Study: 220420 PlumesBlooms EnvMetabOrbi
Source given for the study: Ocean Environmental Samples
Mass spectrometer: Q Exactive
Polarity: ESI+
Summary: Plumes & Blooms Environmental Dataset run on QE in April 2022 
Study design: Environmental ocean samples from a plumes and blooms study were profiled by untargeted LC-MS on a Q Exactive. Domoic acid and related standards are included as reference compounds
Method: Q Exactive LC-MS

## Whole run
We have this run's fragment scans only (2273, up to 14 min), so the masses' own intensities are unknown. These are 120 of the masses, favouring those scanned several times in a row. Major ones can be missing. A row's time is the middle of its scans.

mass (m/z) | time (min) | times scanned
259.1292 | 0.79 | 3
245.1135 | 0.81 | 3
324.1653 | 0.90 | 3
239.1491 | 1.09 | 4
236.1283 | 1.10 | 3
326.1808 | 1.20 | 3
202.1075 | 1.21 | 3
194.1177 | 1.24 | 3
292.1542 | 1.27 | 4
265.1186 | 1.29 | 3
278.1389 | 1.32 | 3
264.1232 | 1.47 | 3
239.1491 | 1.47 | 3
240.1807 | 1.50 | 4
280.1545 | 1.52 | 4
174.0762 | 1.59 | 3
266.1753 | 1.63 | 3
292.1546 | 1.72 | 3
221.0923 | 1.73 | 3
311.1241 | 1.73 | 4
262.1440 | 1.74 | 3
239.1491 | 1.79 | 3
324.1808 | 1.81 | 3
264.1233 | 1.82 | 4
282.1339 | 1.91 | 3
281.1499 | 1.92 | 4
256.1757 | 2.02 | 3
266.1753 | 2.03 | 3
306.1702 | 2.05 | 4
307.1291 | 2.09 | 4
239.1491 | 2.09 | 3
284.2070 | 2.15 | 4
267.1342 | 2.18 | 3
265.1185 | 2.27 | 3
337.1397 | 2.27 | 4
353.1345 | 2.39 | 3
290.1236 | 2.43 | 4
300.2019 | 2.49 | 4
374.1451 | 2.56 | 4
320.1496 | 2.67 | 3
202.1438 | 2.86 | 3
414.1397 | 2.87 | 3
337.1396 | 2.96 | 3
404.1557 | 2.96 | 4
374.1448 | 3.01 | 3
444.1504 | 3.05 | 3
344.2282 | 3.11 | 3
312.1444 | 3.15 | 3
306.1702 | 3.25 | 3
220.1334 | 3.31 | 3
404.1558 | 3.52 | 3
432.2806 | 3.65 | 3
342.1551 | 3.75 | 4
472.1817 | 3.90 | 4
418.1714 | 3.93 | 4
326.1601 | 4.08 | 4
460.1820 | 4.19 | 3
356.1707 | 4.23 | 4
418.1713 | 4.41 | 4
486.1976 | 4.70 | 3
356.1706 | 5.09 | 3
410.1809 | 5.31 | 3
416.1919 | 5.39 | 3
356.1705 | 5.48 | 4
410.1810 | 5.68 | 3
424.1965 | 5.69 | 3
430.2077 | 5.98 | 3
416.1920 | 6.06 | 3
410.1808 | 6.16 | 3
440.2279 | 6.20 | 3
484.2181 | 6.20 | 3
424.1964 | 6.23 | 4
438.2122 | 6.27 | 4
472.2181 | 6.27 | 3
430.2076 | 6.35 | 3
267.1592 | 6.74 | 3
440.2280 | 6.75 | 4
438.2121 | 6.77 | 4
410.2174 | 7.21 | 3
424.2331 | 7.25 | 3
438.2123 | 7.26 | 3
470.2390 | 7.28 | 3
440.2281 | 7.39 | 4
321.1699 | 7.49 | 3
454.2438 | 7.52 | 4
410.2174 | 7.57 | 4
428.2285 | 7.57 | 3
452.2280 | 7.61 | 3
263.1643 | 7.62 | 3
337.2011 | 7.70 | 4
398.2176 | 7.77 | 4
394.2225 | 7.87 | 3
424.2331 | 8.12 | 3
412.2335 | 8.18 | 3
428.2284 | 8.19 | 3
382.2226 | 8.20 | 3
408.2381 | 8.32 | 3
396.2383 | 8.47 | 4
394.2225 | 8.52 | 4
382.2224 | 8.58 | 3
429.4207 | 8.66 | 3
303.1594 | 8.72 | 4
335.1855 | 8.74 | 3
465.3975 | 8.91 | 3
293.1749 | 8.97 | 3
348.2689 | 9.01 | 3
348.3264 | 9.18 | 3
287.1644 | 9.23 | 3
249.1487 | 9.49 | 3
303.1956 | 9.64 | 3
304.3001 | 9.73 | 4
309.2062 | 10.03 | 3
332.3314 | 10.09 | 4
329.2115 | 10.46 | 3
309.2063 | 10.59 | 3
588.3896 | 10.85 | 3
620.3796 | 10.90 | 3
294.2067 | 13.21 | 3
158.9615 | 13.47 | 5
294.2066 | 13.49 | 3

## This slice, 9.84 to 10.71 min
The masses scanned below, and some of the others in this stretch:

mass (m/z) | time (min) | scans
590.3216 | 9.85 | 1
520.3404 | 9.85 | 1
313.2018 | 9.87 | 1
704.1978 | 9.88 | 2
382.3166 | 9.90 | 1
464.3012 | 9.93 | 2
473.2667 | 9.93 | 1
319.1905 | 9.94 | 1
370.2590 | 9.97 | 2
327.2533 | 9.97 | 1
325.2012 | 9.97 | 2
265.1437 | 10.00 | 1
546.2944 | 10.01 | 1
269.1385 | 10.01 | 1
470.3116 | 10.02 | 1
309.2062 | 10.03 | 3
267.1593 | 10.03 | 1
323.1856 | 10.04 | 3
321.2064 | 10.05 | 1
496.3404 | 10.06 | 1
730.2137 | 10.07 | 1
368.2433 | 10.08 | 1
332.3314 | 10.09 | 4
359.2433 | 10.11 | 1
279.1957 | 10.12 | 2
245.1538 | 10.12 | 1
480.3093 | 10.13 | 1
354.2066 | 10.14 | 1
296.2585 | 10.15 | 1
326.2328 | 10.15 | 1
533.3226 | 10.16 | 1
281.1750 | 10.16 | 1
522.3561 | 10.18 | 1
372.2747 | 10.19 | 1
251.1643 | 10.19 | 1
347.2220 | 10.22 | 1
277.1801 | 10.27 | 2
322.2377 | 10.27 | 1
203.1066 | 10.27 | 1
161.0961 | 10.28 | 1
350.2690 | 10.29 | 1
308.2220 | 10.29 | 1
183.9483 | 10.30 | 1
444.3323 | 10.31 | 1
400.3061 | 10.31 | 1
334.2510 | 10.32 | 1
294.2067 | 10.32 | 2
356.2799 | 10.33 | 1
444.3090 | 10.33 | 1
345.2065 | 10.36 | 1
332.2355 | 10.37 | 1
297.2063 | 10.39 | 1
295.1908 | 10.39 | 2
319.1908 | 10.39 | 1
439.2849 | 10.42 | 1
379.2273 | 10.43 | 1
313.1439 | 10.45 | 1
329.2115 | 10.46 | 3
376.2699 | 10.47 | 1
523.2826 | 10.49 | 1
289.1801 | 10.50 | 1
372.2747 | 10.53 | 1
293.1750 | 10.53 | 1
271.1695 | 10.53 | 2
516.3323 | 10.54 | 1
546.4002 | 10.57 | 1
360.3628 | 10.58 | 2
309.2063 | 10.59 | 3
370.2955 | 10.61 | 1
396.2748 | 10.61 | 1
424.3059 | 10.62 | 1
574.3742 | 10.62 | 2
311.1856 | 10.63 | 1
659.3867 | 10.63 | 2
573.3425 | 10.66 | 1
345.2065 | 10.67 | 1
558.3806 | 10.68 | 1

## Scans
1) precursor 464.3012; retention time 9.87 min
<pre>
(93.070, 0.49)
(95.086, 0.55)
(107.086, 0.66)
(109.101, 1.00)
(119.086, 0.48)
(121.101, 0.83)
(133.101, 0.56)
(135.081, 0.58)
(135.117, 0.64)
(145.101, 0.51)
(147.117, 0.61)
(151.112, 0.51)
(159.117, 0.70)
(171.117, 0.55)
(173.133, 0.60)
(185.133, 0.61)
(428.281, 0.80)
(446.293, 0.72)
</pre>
Likely formula C26H41NO6 ([M+H]+, ion C26H42NO6+). (p = 0.86).
Assigned peaks: 93.070 C7H9+; 95.086 C7H11+; 107.086 C8H11+; 109.101 C8H13+; 119.086 C9H11+; 121.101 C9H13+; 133.101 C10H13+; 135.081 C9H11O+; 135.117 C10H15+; 145.101 C11H13+; 147.117 C11H15+; 151.112 C10H15O+; 159.117 C12H15+; 171.117 C13H15+; 173.133 C13H17+; 185.133 C14H17+; 428.281 C26H38NO4+ (loss of 2 H2O)

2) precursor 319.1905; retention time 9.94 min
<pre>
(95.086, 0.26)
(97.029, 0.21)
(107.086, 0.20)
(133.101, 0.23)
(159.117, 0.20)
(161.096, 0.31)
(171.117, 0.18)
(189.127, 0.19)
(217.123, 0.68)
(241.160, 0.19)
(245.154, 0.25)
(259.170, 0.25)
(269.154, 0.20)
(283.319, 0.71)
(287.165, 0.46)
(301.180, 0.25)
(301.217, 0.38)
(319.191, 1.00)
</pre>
Composition C19H27O4+; not identified further. (p = 1.00).
Assigned peaks: 95.086 C7H11+; 97.029 C5H5O2+; 107.086 C8H11+; 133.101 C10H13+ (loss of C9H14O4); 159.117 C12H15+ (loss of C7H12O4); 161.096 C11H13O+ (loss of C8H14O3); 171.117 C13H15+ (loss of C6H12O4); 189.127 C13H17O+ (loss of C6H10O3); 217.123 C14H17O2+ (loss of C5H10O2); 241.160 C17H21O+ (loss of C2H6O3); 245.154 C16H21O2+ (loss of C3H6O2); 259.170 C17H23O2+ (loss of C2H4O2); 269.154 C18H21O2+; 287.165 C18H23O3+ (loss of CH4O); 301.180 C19H25O3+ (loss of H2O); 319.191 precursor

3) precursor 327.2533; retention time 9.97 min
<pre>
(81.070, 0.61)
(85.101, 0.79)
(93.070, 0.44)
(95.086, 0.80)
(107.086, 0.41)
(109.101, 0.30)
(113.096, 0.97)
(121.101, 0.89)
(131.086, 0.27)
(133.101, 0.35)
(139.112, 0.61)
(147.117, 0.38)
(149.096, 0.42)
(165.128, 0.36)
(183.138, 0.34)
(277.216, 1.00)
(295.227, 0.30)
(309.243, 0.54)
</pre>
Likely formula C19H34O4 ([M+H]+, ion C19H35O4+). (p = 0.93).
Assigned peaks: 81.070 C6H9+; 85.101 C6H13+; 93.070 C7H9+; 95.086 C7H11+; 107.086 C8H11+; 109.101 C8H13+; 113.096 C7H13O+; 121.101 C9H13+; 131.086 C10H11+; 133.101 C10H13+; 139.112 C9H15O+ (loss of C10H20O3); 147.117 C11H15+; 149.096 C10H13O+; 165.128 C11H17O+ (loss of C8H18O3); 183.138 C11H19O2+ (loss of C8H16O2); 277.216 C18H29O2+; 295.227 C18H31O3+ (loss of CH4O); 309.243 C19H33O3+ (loss of H2O)

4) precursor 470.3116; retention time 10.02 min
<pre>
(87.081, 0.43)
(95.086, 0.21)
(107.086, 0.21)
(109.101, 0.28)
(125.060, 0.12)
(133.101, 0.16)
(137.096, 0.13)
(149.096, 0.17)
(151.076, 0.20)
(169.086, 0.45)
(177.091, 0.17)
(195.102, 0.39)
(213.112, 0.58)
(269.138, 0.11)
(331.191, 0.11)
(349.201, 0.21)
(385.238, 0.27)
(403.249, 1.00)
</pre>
Likely formula C25H40O7 ([M+NH4]+, ion C25H44NO7+). (p = 0.90).
Assigned peaks: 87.081 C5H11O+; 95.086 C7H11+; 107.086 C8H11+; 109.101 C8H13+; 125.060 C7H9O2+; 133.101 C10H13+; 137.096 C9H13O+; 149.096 C10H13O+; 151.076 C9H11O2+; 169.086 C9H13O3+; 177.091 C11H13O2+; 195.102 C11H15O3+; 213.112 C11H17O4+; 385.238 C24H33O4+; 403.249 C24H35O5+

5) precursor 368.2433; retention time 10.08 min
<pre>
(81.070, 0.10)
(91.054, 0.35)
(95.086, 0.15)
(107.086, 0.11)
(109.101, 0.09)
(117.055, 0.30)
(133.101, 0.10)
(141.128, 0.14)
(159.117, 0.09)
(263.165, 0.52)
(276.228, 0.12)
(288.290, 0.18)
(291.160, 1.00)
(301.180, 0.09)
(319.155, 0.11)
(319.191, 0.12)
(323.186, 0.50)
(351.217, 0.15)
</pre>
Likely formula C20H30O5 ([M+NH4]+, ion C20H34NO5+). (p = 0.82).
Assigned peaks: 81.070 C6H9+; 91.054 C7H7+; 95.086 C7H11+; 107.086 C8H11+; 109.101 C8H13+; 117.055 C5H9O3+; 133.101 C10H13+; 141.128 C9H17O+; 159.117 C12H15+; 263.165 C16H23O3+ (loss of C4H11NO2); 291.160 C17H23O4+; 301.180 C19H25O3+; 319.191 C19H27O4+; 323.186 C18H27O5+ (loss of C2H7N); 351.217 C20H31O5+ (loss of NH3)

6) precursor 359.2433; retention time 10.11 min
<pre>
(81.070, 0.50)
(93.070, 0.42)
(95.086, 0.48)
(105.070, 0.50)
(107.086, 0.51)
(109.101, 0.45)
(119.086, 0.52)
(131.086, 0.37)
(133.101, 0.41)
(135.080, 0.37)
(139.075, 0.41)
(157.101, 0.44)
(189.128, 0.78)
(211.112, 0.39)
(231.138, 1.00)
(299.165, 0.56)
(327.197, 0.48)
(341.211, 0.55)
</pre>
Tentative composition C19H35O6+. This ion alone may not settle the call. (p = 0.71).
Assigned peaks: 81.070 C6H9+; 93.070 C7H9+; 95.086 C7H11+; 105.070 C8H9+; 107.086 C8H11+; 109.101 C8H13+; 119.086 C9H11+; 131.086 C10H11+; 133.101 C10H13+; 135.080 C9H11O+; 139.075 C8H11O2+; 157.101 C12H13+; 189.128 C13H17O+

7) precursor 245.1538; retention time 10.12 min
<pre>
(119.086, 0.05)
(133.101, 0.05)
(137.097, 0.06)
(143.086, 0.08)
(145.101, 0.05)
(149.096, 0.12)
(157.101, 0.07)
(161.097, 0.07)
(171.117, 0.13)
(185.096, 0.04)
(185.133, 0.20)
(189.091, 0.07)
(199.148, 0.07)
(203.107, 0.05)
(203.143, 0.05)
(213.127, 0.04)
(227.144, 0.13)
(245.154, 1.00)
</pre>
Composition C16H21O2+; not identified further. (p = 1.00).
Assigned peaks: 119.086 C9H11+ (loss of C7H10O2); 133.101 C10H13+ (loss of C6H8O2); 137.097 C9H13O+ (loss of C7H8O); 143.086 C11H11+ (loss of C5H10O2); 145.101 C11H13+ (loss of C5H8O2); 149.096 C10H13O+ (loss of C6H8O); 157.101 C12H13+ (loss of C4H8O2); 161.097 C11H13O+ (loss of C5H8O); 171.117 C13H15+ (loss of C3H6O2); 185.096 C13H13O+ (loss of C3H8O); 185.133 C14H17+ (loss of C2H4O2); 189.091 C12H13O2+ (loss of C4H8); 199.148 C15H19+ (loss of CH2O2); 203.107 C13H15O2+ (loss of C3H6); 203.143 C14H19O+ (loss of C2H2O); 213.127 C15H17O+ (loss of CH4O); 227.144 C16H19O+ (loss of H2O); 245.154 precursor

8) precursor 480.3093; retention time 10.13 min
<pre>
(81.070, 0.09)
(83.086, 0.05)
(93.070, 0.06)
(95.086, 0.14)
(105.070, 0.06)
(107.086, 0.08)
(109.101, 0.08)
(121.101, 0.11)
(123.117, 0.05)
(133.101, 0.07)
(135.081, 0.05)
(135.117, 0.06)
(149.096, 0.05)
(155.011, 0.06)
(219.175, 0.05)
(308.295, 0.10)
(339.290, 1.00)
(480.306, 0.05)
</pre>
LPE 18:1, C23H46NO7P, [M+H]+; lysophosphatidylethanolamine by its class-specific fragments.
Assigned peaks: 81.070 C6H9+; 83.086 C6H11+; 93.070 C7H9+; 95.086 C7H11+; 105.070 C8H9+; 107.086 C8H11+; 109.101 C8H13+; 121.101 C9H13+; 123.117 C9H15+; 133.101 C10H13+; 135.081 C9H11O+; 135.117 C10H15+; 149.096 C10H13O+; 155.011 C3H8O5P+; 219.175 C15H23O+; 308.295 C20H38NO+ (loss of C3H9O6P); 339.290 C21H39O3+ (loss of C2H8NO4P); 480.306 precursor

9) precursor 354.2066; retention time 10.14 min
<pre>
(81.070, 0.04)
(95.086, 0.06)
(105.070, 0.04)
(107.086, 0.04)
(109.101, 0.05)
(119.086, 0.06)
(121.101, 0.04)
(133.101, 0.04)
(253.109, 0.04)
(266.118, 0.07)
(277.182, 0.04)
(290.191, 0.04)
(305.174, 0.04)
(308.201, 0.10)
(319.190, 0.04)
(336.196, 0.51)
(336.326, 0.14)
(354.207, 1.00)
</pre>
Composition C22H28NO3+; not identified further. (p = 1.00).
Assigned peaks: 81.070 C6H9+; 95.086 C7H11+; 105.070 C8H9+; 107.086 C8H11+; 109.101 C8H13+; 119.086 C9H11+; 121.101 C9H13+; 133.101 C10H13+; 266.118 C17H16NO2+ (loss of C5H12O); 290.191 C21H24N+ (loss of CH2O2 + H2O); 308.201 C21H26NO+ (loss of CH2O2); 336.196 C22H26NO2+ (loss of H2O); 354.207 precursor

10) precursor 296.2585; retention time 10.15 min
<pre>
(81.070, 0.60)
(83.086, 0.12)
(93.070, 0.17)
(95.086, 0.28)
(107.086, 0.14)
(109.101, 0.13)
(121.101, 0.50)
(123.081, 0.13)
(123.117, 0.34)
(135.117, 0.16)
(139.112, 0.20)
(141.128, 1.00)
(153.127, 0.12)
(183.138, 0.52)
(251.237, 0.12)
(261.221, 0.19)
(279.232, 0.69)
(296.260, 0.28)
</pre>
Composition C18H34NO2+; not identified further. (p = 1.00).
Assigned peaks: 81.070 C6H9+; 83.086 C6H11+; 93.070 C7H9+; 95.086 C7H11+; 107.086 C8H11+ (loss of C10H23NO2); 109.101 C8H13+ (loss of C10H21NO2); 121.101 C9H13+ (loss of C9H21NO2); 123.081 C8H11O+ (loss of C10H23NO); 123.117 C9H15+ (loss of C9H19NO2); 135.117 C10H15+ (loss of C8H19NO2); 139.112 C9H15O+ (loss of C9H19NO); 141.128 C9H17O+ (loss of C9H17NO); 153.127 C10H17O+ (loss of C8H17NO); 183.138 C11H19O2+ (loss of C7H15N); 251.237 C17H31O+ (loss of CH3NO); 261.221 C18H29O+ (loss of H2O + NH3); 279.232 C18H31O2+ (loss of NH3); 296.260 precursor

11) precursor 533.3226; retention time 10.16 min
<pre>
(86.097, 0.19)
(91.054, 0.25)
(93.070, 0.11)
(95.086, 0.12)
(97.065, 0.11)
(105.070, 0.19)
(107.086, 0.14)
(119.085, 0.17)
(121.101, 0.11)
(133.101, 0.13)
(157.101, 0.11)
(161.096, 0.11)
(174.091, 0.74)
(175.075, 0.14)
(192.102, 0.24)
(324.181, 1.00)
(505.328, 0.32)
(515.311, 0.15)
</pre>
Likely formula C29H44N2O7 ([M+H]+, ion C29H45N2O7+). (p = 0.92).
Assigned peaks: 86.097 C5H12N+; 91.054 C7H7+; 93.070 C7H9+; 95.086 C7H11+; 97.065 C6H9O+; 105.070 C8H9+; 107.086 C8H11+; 119.085 C9H11+; 121.101 C9H13+; 133.101 C10H13+; 157.101 C12H13+; 161.096 C11H13O+; 174.091 C11H12NO+; 175.075 C11H11O2+; 192.102 C11H14NO2+; 324.181 C17H26NO5+; 505.328 C28H45N2O6+ (loss of CO)

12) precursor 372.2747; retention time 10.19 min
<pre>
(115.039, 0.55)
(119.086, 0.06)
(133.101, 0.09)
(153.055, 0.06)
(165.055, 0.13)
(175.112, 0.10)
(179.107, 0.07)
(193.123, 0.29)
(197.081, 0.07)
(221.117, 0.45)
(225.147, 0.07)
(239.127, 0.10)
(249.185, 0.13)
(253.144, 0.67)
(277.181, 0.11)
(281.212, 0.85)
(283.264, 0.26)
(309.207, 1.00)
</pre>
Likely formula C20H34O5 ([M+NH4]+, ion C20H38NO5+). (p = 0.92).
Assigned peaks: 115.039 C5H7O3+; 119.086 C9H11+; 133.101 C10H13+; 153.055 C8H9O3+; 165.055 C9H9O3+; 175.112 C12H15O+; 179.107 C11H15O2+; 193.123 C12H17O2+; 197.081 C10H13O4+; 277.181 C17H25O3+; 281.212 C17H29O3+ (loss of C3H9NO2); 283.264 C18H35O2+ (loss of C2H3NO3); 309.207 C18H29O4+

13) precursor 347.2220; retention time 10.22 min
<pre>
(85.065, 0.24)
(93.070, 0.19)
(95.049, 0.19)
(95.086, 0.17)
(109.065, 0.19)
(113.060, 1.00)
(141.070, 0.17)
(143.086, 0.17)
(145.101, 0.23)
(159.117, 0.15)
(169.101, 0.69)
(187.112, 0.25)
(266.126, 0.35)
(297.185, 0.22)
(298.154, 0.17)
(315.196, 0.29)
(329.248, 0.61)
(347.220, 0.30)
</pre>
Likely formula C21H30O4 ([M+H]+, ion C21H31O4+). (p = 0.83).
Assigned peaks: 85.065 C5H9O+; 93.070 C7H9+; 95.049 C6H7O+; 95.086 C7H11+; 109.065 C7H9O+; 113.060 C6H9O2+; 141.070 C11H9+; 143.086 C11H11+; 145.101 C11H13+; 159.117 C12H15+ (loss of C9H16O4); 169.101 C13H13+ (loss of C8H18O4); 187.112 C13H15O+ (loss of C8H16O3); 297.185 C20H25O2+; 315.196 C20H27O3+ (loss of CH4O); 347.220 precursor

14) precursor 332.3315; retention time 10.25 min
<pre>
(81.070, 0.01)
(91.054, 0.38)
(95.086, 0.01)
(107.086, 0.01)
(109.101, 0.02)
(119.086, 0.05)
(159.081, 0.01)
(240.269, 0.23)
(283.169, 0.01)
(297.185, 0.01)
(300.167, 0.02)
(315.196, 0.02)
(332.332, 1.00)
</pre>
Benzyl-dimethyl-tetradecylammonium, CCCCCCCCCCCCCC[N+](C)(C)Cc1ccccc1 or a close isomer (C23H42N, [M]+). (p = 0.94).
Assigned peaks: 91.054 C7H7+; 109.101 C8H13+; 119.086 C9H11+; 240.269 C16H34N+ (loss of C7H8); 332.332 precursor

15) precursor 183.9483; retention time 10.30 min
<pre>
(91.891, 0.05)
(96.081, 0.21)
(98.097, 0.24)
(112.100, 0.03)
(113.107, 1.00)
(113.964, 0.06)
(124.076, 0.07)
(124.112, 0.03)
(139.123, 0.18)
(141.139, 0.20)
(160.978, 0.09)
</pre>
Formula: undetermined. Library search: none.

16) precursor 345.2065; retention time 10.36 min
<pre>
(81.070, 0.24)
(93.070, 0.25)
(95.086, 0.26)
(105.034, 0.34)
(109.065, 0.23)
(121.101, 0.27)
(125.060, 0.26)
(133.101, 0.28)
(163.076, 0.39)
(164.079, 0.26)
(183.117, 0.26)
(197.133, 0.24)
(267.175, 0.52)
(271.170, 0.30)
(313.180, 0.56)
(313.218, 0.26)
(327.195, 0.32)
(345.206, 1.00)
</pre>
Composition C21H29O4+; not identified further. (p = 1.00).
Assigned peaks: 81.070 C6H9+; 93.070 C7H9+; 95.086 C7H11+; 105.034 C7H5O+; 109.065 C7H9O+; 121.101 C9H13+; 125.060 C7H9O2+; 133.101 C10H13+; 163.076 C10H11O2+ (loss of C11H18O2); 183.117 C14H15+ (loss of C7H14O4); 197.133 C15H17+ (loss of C6H12O4); 267.175 C19H23O+ (loss of C2H6O3); 271.170 C18H23O2+ (loss of C3H6O2); 313.180 C20H25O3+ (loss of CH4O); 327.195 C21H27O3+ (loss of H2O); 345.206 precursor

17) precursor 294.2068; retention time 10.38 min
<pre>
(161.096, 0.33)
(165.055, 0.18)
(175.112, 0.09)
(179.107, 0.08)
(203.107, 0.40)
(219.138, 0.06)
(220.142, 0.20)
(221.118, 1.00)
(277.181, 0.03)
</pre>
Composition C17H28NO3+; not identified further. (p = 1.00).
Assigned peaks: 161.096 C11H13O+ (loss of C6H15NO2); 165.055 C9H9O3+ (loss of C8H19N); 175.112 C12H15O+ (loss of C5H13NO2); 179.107 C11H15O2+ (loss of C6H13NO); 219.138 C14H19O2+ (loss of C3H9NO); 221.118 C13H17O3+ (loss of C4H11N)

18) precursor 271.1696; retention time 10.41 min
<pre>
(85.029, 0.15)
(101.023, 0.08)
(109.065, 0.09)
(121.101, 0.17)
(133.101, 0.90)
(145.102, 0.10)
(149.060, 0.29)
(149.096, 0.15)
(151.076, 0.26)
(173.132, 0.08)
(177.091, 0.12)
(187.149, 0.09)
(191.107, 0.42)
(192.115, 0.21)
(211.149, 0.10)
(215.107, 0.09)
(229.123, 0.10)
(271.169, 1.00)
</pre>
Composition C18H23O2+; not identified further. (p = 1.00).
Assigned peaks: 85.029 C4H5O2+ (loss of C14H18); 109.065 C7H9O+ (loss of C11H14O); 121.101 C9H13+ (loss of C9H10O2); 133.101 C10H13+ (loss of C8H10O2); 145.102 C11H13+ (loss of C7H10O2); 149.060 C9H9O2+ (loss of C9H14); 149.096 C10H13O+ (loss of C8H10O); 151.076 C9H11O2+ (loss of C9H12); 173.132 C13H17+ (loss of C5H6O2); 177.091 C11H13O2+ (loss of C7H10); 187.149 C14H19+ (loss of C4H4O2); 191.107 C12H15O2+ (loss of C6H8); 192.115 C12H16O2+•; 211.149 C16H19+ (loss of C2H4O2); 215.107 C14H15O2+ (loss of C4H8); 229.123 C15H17O2+ (loss of C3H6); 271.169 precursor

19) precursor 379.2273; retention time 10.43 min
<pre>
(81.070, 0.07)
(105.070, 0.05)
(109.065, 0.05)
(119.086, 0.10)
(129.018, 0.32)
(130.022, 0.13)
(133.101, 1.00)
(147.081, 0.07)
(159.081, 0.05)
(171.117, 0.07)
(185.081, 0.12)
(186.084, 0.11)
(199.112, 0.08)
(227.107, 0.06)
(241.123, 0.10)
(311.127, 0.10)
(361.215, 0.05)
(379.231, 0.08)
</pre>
Tentative composition C25H31O3+. (p = 0.59).
Assigned peaks: 81.070 C6H9+; 105.070 C8H9+; 109.065 C7H9O+; 119.086 C9H11+; 133.101 C10H13+; 147.081 C10H11O+; 159.081 C11H11O+; 171.117 C13H15+; 199.112 C14H15O+ (loss of C11H16O2); 227.107 C15H15O2+ (loss of C10H16O); 241.123 C16H17O2+ (loss of C9H14O); 379.231 precursor

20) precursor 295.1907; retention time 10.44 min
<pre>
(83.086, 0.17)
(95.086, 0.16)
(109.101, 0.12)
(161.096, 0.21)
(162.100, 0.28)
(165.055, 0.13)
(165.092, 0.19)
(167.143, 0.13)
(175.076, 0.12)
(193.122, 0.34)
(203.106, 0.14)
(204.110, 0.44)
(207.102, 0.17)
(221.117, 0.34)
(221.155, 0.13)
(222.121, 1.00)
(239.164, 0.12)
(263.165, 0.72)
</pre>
Likely formula C17H26O4 ([M+H]+, ion C17H27O4+). (p = 0.85).
Assigned peaks: 83.086 C6H11+; 95.086 C7H11+; 109.101 C8H13+ (loss of C9H14O4); 161.096 C11H13O+ (loss of C6H14O3); 165.055 C9H9O3+ (loss of C8H18O); 165.092 C10H13O2+ (loss of C7H14O2); 167.143 C11H19O+ (loss of C6H8O3); 193.122 C12H17O2+ (loss of C5H10O2); 207.102 C12H15O3+ (loss of C5H12O); 221.117 C13H17O3+ (loss of C4H10O); 239.164 C14H23O3+ (loss of C3H4O); 263.165 C16H23O3+ (loss of CH4O)

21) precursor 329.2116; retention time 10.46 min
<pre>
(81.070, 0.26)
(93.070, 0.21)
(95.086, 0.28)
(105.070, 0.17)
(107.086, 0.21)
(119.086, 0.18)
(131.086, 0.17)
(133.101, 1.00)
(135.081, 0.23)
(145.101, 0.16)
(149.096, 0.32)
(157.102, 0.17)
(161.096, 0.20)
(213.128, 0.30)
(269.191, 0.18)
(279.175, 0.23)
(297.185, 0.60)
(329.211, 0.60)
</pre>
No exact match. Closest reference: dydrogesterone, CC(=O)C1CCC2C3C=CC4=CC(=O)CCC4(C)C3CCC12C ([M+H]+ 313.2162), shifted by +15.9949 (+O). That gives C21H28O3 ([M+H]+). The scaffold is a hypothesis.
Assigned peaks: 81.070 C6H9+; 93.070 C7H9+; 95.086 C7H11+; 105.070 C8H9+; 107.086 C8H11+; 119.086 C9H11+; 131.086 C10H11+ (loss of C11H18O3); 133.101 C10H13+ (loss of C11H16O3); 135.081 C9H11O+ (loss of C12H18O2); 145.101 C11H13+ (loss of C10H16O3); 149.096 C10H13O+ (loss of C11H16O2); 157.102 C12H13+ (loss of C9H16O3); 161.096 C11H13O+ (loss of C10H16O2); 213.128 C15H17O+ (loss of C6H12O2); 329.211 precursor

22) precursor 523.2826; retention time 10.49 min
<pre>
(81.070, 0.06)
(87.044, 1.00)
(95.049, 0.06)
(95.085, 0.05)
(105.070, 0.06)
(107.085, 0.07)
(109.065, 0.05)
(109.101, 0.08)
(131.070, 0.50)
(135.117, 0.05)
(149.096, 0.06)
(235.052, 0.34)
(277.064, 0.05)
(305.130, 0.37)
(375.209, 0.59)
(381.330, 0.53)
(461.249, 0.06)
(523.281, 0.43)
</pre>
By mass alone: 135.117 C10H15+, 131.070 C6H11O3+, 109.101 C8H13+, 109.065 C7H9O+, 107.085 C8H11+, 105.070 C8H9+, 95.085 C7H11+, 95.049 C6H7O+, 87.044 C4H7O2+, 81.070 C6H9+. Formula: undetermined. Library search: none.

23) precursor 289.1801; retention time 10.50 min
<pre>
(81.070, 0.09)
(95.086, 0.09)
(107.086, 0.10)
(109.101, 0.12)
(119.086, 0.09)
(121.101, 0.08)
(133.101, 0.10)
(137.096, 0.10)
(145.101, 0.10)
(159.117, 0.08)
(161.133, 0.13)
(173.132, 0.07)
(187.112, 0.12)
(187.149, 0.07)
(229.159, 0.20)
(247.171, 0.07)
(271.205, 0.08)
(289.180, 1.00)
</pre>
Composition C18H25O3+; not identified further. (p = 1.00).
Assigned peaks: 81.070 C6H9+; 95.086 C7H11+ (loss of C11H14O3); 107.086 C8H11+ (loss of C10H14O3); 109.101 C8H13+ (loss of C10H12O3); 119.086 C9H11+ (loss of C9H14O3); 121.101 C9H13+ (loss of C9H12O3); 133.101 C10H13+ (loss of C8H12O3); 137.096 C9H13O+ (loss of C9H12O2); 145.101 C11H13+ (loss of C7H12O3); 159.117 C12H15+ (loss of C6H10O3); 161.133 C12H17+ (loss of C6H8O3); 173.132 C13H17+ (loss of C5H8O3); 187.112 C13H15O+ (loss of C5H10O2); 187.149 C14H19+ (loss of C4H6O3); 229.159 C16H21O+ (loss of C2H4O2); 289.180 precursor

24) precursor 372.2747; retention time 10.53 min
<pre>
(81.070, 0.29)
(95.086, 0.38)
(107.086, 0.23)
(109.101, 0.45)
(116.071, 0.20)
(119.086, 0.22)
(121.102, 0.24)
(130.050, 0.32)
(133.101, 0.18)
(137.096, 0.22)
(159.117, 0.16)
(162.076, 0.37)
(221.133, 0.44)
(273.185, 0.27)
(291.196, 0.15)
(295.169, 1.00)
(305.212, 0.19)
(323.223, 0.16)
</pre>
Likely formula C20H37NO5 ([M+H]+, ion C20H38NO5+). (p = 0.93).
Assigned peaks: 81.070 C6H9+; 95.086 C7H11+; 107.086 C8H11+; 109.101 C8H13+; 116.071 C5H10NO2+; 119.086 C9H11+; 121.102 C9H13+; 130.050 C5H8NO3+; 133.101 C10H13+; 137.096 C9H13O+; 159.117 C12H15+; 162.076 C6H12NO4+; 273.185 C18H25O2+; 291.196 C18H27O3+; 305.212 C19H29O3+

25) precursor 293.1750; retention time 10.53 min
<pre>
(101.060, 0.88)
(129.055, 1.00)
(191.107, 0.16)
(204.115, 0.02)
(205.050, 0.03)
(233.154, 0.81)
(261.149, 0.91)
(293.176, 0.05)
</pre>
Likely formula C17H24O4 ([M+H]+, ion C17H25O4+). (p = 1.00).
Assigned peaks: 101.060 C5H9O2+ (loss of C12H16O2); 129.055 C6H9O3+ (loss of C11H16O); 191.107 C12H15O2+ (loss of C5H10O2); 233.154 C15H21O2+ (loss of C2H4O2); 261.149 C16H21O3+ (loss of CH4O); 293.176 precursor
Candidates for C17H24O4 [M+H]+, with the chance of each: 11% COC(=O)CCCC(=O)c1cc(C(C)C)c(OC)cc1C; 6% methyl 5-(4-ethoxy-2,3,6-trimethylphenyl)-5-oxopentanoate, CCOc1cc(C)c(C(=O)CCCC(=O)OC)c(C)c1C; 83% something else

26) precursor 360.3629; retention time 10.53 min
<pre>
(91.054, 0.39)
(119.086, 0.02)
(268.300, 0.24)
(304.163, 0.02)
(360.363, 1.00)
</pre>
Composition C25H46N+; not identified further. (p = 1.00). Likely class: Benzene and substituted derivatives.
Assigned peaks: 91.054 C7H7+; 119.086 C9H11+; 268.300 C18H38N+ (loss of C7H8); 360.363 precursor

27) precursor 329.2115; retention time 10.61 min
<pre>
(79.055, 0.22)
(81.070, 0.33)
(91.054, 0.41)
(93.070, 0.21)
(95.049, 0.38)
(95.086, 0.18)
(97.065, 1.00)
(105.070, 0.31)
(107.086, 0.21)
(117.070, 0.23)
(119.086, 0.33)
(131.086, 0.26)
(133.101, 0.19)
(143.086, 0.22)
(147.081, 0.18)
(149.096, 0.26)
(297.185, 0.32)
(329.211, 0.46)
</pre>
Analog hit: 4-Androsten-11beta-ol-3,17-dione | CC12CC(O)C3C(CC=C4CC(=O)CCC43C)C1CCC2=O | [M+H]+ | delta +26.0157 | +C2H2. Ion C21H29O3+, neutral C21H28O3. Likely change: C2H2 more (two carbons and a double bond). The formula is firmer than the structure.
Assigned peaks: 79.055 C6H7+; 81.070 C6H9+; 91.054 C7H7+; 93.070 C7H9+; 95.049 C6H7O+; 95.086 C7H11+; 97.065 C6H9O+; 105.070 C8H9+; 107.086 C8H11+; 117.070 C9H9+; 119.086 C9H11+; 131.086 C10H11+ (loss of C11H18O3); 133.101 C10H13+ (loss of C11H16O3); 143.086 C11H11+ (loss of C10H18O3); 147.081 C10H11O+ (loss of C11H18O2); 149.096 C10H13O+ (loss of C11H16O2); 329.211 precursor

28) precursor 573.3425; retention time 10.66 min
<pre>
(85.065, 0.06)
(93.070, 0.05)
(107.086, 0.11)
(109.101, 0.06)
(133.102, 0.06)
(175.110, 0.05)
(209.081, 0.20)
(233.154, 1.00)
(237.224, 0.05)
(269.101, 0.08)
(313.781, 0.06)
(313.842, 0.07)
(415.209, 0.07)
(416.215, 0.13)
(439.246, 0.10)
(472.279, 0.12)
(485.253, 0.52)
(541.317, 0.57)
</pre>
Tentative composition C33H49O8+. (p = 0.71).
Assigned peaks: 85.065 C5H9O+; 93.070 C7H9+; 107.086 C8H11+; 109.101 C8H13+; 133.102 C10H13+; 209.081 C11H13O4+; 233.154 C15H21O2+; 269.101 C13H17O6+; 485.253 C28H37O7+ (loss of C5H12O); 541.317 C32H45O7+ (loss of CH4O)

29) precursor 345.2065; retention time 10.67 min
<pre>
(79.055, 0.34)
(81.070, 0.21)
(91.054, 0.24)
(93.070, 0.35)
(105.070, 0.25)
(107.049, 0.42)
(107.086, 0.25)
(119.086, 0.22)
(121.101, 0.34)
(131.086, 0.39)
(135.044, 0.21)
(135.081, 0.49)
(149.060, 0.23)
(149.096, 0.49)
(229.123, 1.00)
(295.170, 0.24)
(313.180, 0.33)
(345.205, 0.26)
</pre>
Composition C21H29O4+; not identified further. (p = 1.00).
Assigned peaks: 79.055 C6H7+; 81.070 C6H9+; 91.054 C7H7+; 93.070 C7H9+; 105.070 C8H9+; 107.049 C7H7O+; 107.086 C8H11+; 119.086 C9H11+; 121.101 C9H13+; 131.086 C10H11+; 135.044 C8H7O2+; 135.081 C9H11O+; 149.060 C9H9O2+ (loss of C12H20O2); 149.096 C10H13O+ (loss of C11H16O3); 229.123 C15H17O2+ (loss of C6H12O2); 295.170 C20H23O2+; 313.180 C20H25O3+ (loss of CH4O); 345.205 precursor

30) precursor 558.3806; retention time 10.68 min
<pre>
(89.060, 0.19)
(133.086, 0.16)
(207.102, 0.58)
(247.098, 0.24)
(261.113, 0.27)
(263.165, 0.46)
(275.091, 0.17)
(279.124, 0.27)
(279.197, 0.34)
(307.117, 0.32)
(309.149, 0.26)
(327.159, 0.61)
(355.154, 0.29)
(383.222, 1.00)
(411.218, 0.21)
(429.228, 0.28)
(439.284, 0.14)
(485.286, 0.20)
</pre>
Tentative composition C33H52NO6+. This scan alone may not settle the call. (p = 0.61).
Assigned peaks: 207.102 C12H15O3+; 247.098 C14H15O4+; 261.113 C15H17O4+; 263.165 C16H23O3+; 275.091 C15H15O5+; 279.124 C15H19O5+; 279.197 C17H27O3+; 307.117 C16H19O6+; 327.159 C20H23O4+; 383.222 C24H31O4+ (loss of C9H21NO2); 429.228 C25H33O6+ (loss of C8H19N); 439.284 C28H39O4+ (loss of C5H13NO2)

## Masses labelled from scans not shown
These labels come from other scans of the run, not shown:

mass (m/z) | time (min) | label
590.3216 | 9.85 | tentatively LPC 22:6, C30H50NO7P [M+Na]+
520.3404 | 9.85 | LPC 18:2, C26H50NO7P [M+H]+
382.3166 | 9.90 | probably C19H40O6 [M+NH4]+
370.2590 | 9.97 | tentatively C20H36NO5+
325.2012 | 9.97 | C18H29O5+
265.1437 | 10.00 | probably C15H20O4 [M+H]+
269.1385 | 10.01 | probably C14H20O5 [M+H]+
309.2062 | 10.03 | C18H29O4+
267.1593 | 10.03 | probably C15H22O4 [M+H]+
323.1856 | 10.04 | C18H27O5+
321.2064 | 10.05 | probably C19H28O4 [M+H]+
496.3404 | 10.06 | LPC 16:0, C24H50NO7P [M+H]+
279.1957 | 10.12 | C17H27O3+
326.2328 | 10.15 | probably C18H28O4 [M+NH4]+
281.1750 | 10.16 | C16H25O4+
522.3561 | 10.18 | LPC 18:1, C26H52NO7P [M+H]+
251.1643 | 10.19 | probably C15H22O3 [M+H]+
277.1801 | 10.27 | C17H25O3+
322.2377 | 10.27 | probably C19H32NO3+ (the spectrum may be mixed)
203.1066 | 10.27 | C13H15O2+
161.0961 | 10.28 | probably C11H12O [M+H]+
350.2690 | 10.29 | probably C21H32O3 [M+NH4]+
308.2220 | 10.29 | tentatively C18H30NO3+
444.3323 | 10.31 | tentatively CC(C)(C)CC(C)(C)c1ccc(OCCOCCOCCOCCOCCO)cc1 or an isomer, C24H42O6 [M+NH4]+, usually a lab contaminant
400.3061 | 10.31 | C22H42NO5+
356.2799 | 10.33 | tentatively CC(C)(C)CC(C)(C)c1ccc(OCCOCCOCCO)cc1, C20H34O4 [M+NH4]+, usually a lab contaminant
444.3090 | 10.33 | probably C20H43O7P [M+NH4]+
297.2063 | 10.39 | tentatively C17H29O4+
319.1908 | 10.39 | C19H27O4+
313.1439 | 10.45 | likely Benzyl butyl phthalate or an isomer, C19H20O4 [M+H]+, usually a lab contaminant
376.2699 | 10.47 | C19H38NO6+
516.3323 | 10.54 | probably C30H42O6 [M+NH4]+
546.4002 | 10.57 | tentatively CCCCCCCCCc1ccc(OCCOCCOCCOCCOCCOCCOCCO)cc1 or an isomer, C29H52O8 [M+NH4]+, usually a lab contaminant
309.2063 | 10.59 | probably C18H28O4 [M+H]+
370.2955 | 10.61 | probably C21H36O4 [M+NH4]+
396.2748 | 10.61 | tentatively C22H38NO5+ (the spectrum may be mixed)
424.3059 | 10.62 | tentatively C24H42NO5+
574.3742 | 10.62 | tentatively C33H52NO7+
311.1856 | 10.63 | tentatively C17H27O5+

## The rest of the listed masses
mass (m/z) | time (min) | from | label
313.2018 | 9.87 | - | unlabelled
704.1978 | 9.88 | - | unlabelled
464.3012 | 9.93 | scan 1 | probably C26H41NO6 [M+H]+
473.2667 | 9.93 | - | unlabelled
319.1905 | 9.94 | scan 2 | C19H27O4+
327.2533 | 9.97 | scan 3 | probably C19H34O4 [M+H]+
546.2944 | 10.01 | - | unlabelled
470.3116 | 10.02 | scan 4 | probably C25H40O7 [M+NH4]+
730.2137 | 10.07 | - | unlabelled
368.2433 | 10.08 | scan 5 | probably C20H30O5 [M+NH4]+
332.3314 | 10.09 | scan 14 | Benzyl-dimethyl-tetradecylammonium or an isomer, C23H42N [M]+, usually a lab contaminant
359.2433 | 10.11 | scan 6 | tentatively C19H35O6+
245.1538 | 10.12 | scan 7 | C16H21O2+
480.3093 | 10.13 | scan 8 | LPE 18:1, C23H46NO7P [M+H]+
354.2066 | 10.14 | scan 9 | C22H28NO3+
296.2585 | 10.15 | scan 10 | C18H34NO2+
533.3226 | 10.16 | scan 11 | probably C29H44N2O7 [M+H]+
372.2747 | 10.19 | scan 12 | probably C20H34O5 [M+NH4]+
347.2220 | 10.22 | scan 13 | probably C21H30O4 [M+H]+
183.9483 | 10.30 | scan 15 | unlabelled
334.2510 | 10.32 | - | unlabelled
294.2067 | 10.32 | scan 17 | C17H28NO3+
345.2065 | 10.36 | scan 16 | C21H29O4+
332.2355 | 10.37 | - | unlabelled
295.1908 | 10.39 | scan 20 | probably C17H26O4 [M+H]+
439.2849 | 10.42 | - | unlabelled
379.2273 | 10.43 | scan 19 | tentatively C25H31O3+
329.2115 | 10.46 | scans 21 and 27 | probably C21H28O3 [M+H]+
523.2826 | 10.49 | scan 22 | unlabelled
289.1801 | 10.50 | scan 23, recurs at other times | C18H25O3+ (perhaps background, or a peak's tail)
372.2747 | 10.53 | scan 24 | probably C20H37NO5 [M+H]+
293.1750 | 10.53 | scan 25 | probably C17H24O4 [M+H]+
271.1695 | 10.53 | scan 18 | C18H23O2+
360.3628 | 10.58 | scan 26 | C25H46N+
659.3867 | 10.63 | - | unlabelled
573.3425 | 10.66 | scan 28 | tentatively C33H49O8+
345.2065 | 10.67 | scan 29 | C21H29O4+
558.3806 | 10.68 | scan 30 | tentatively C33H52NO6+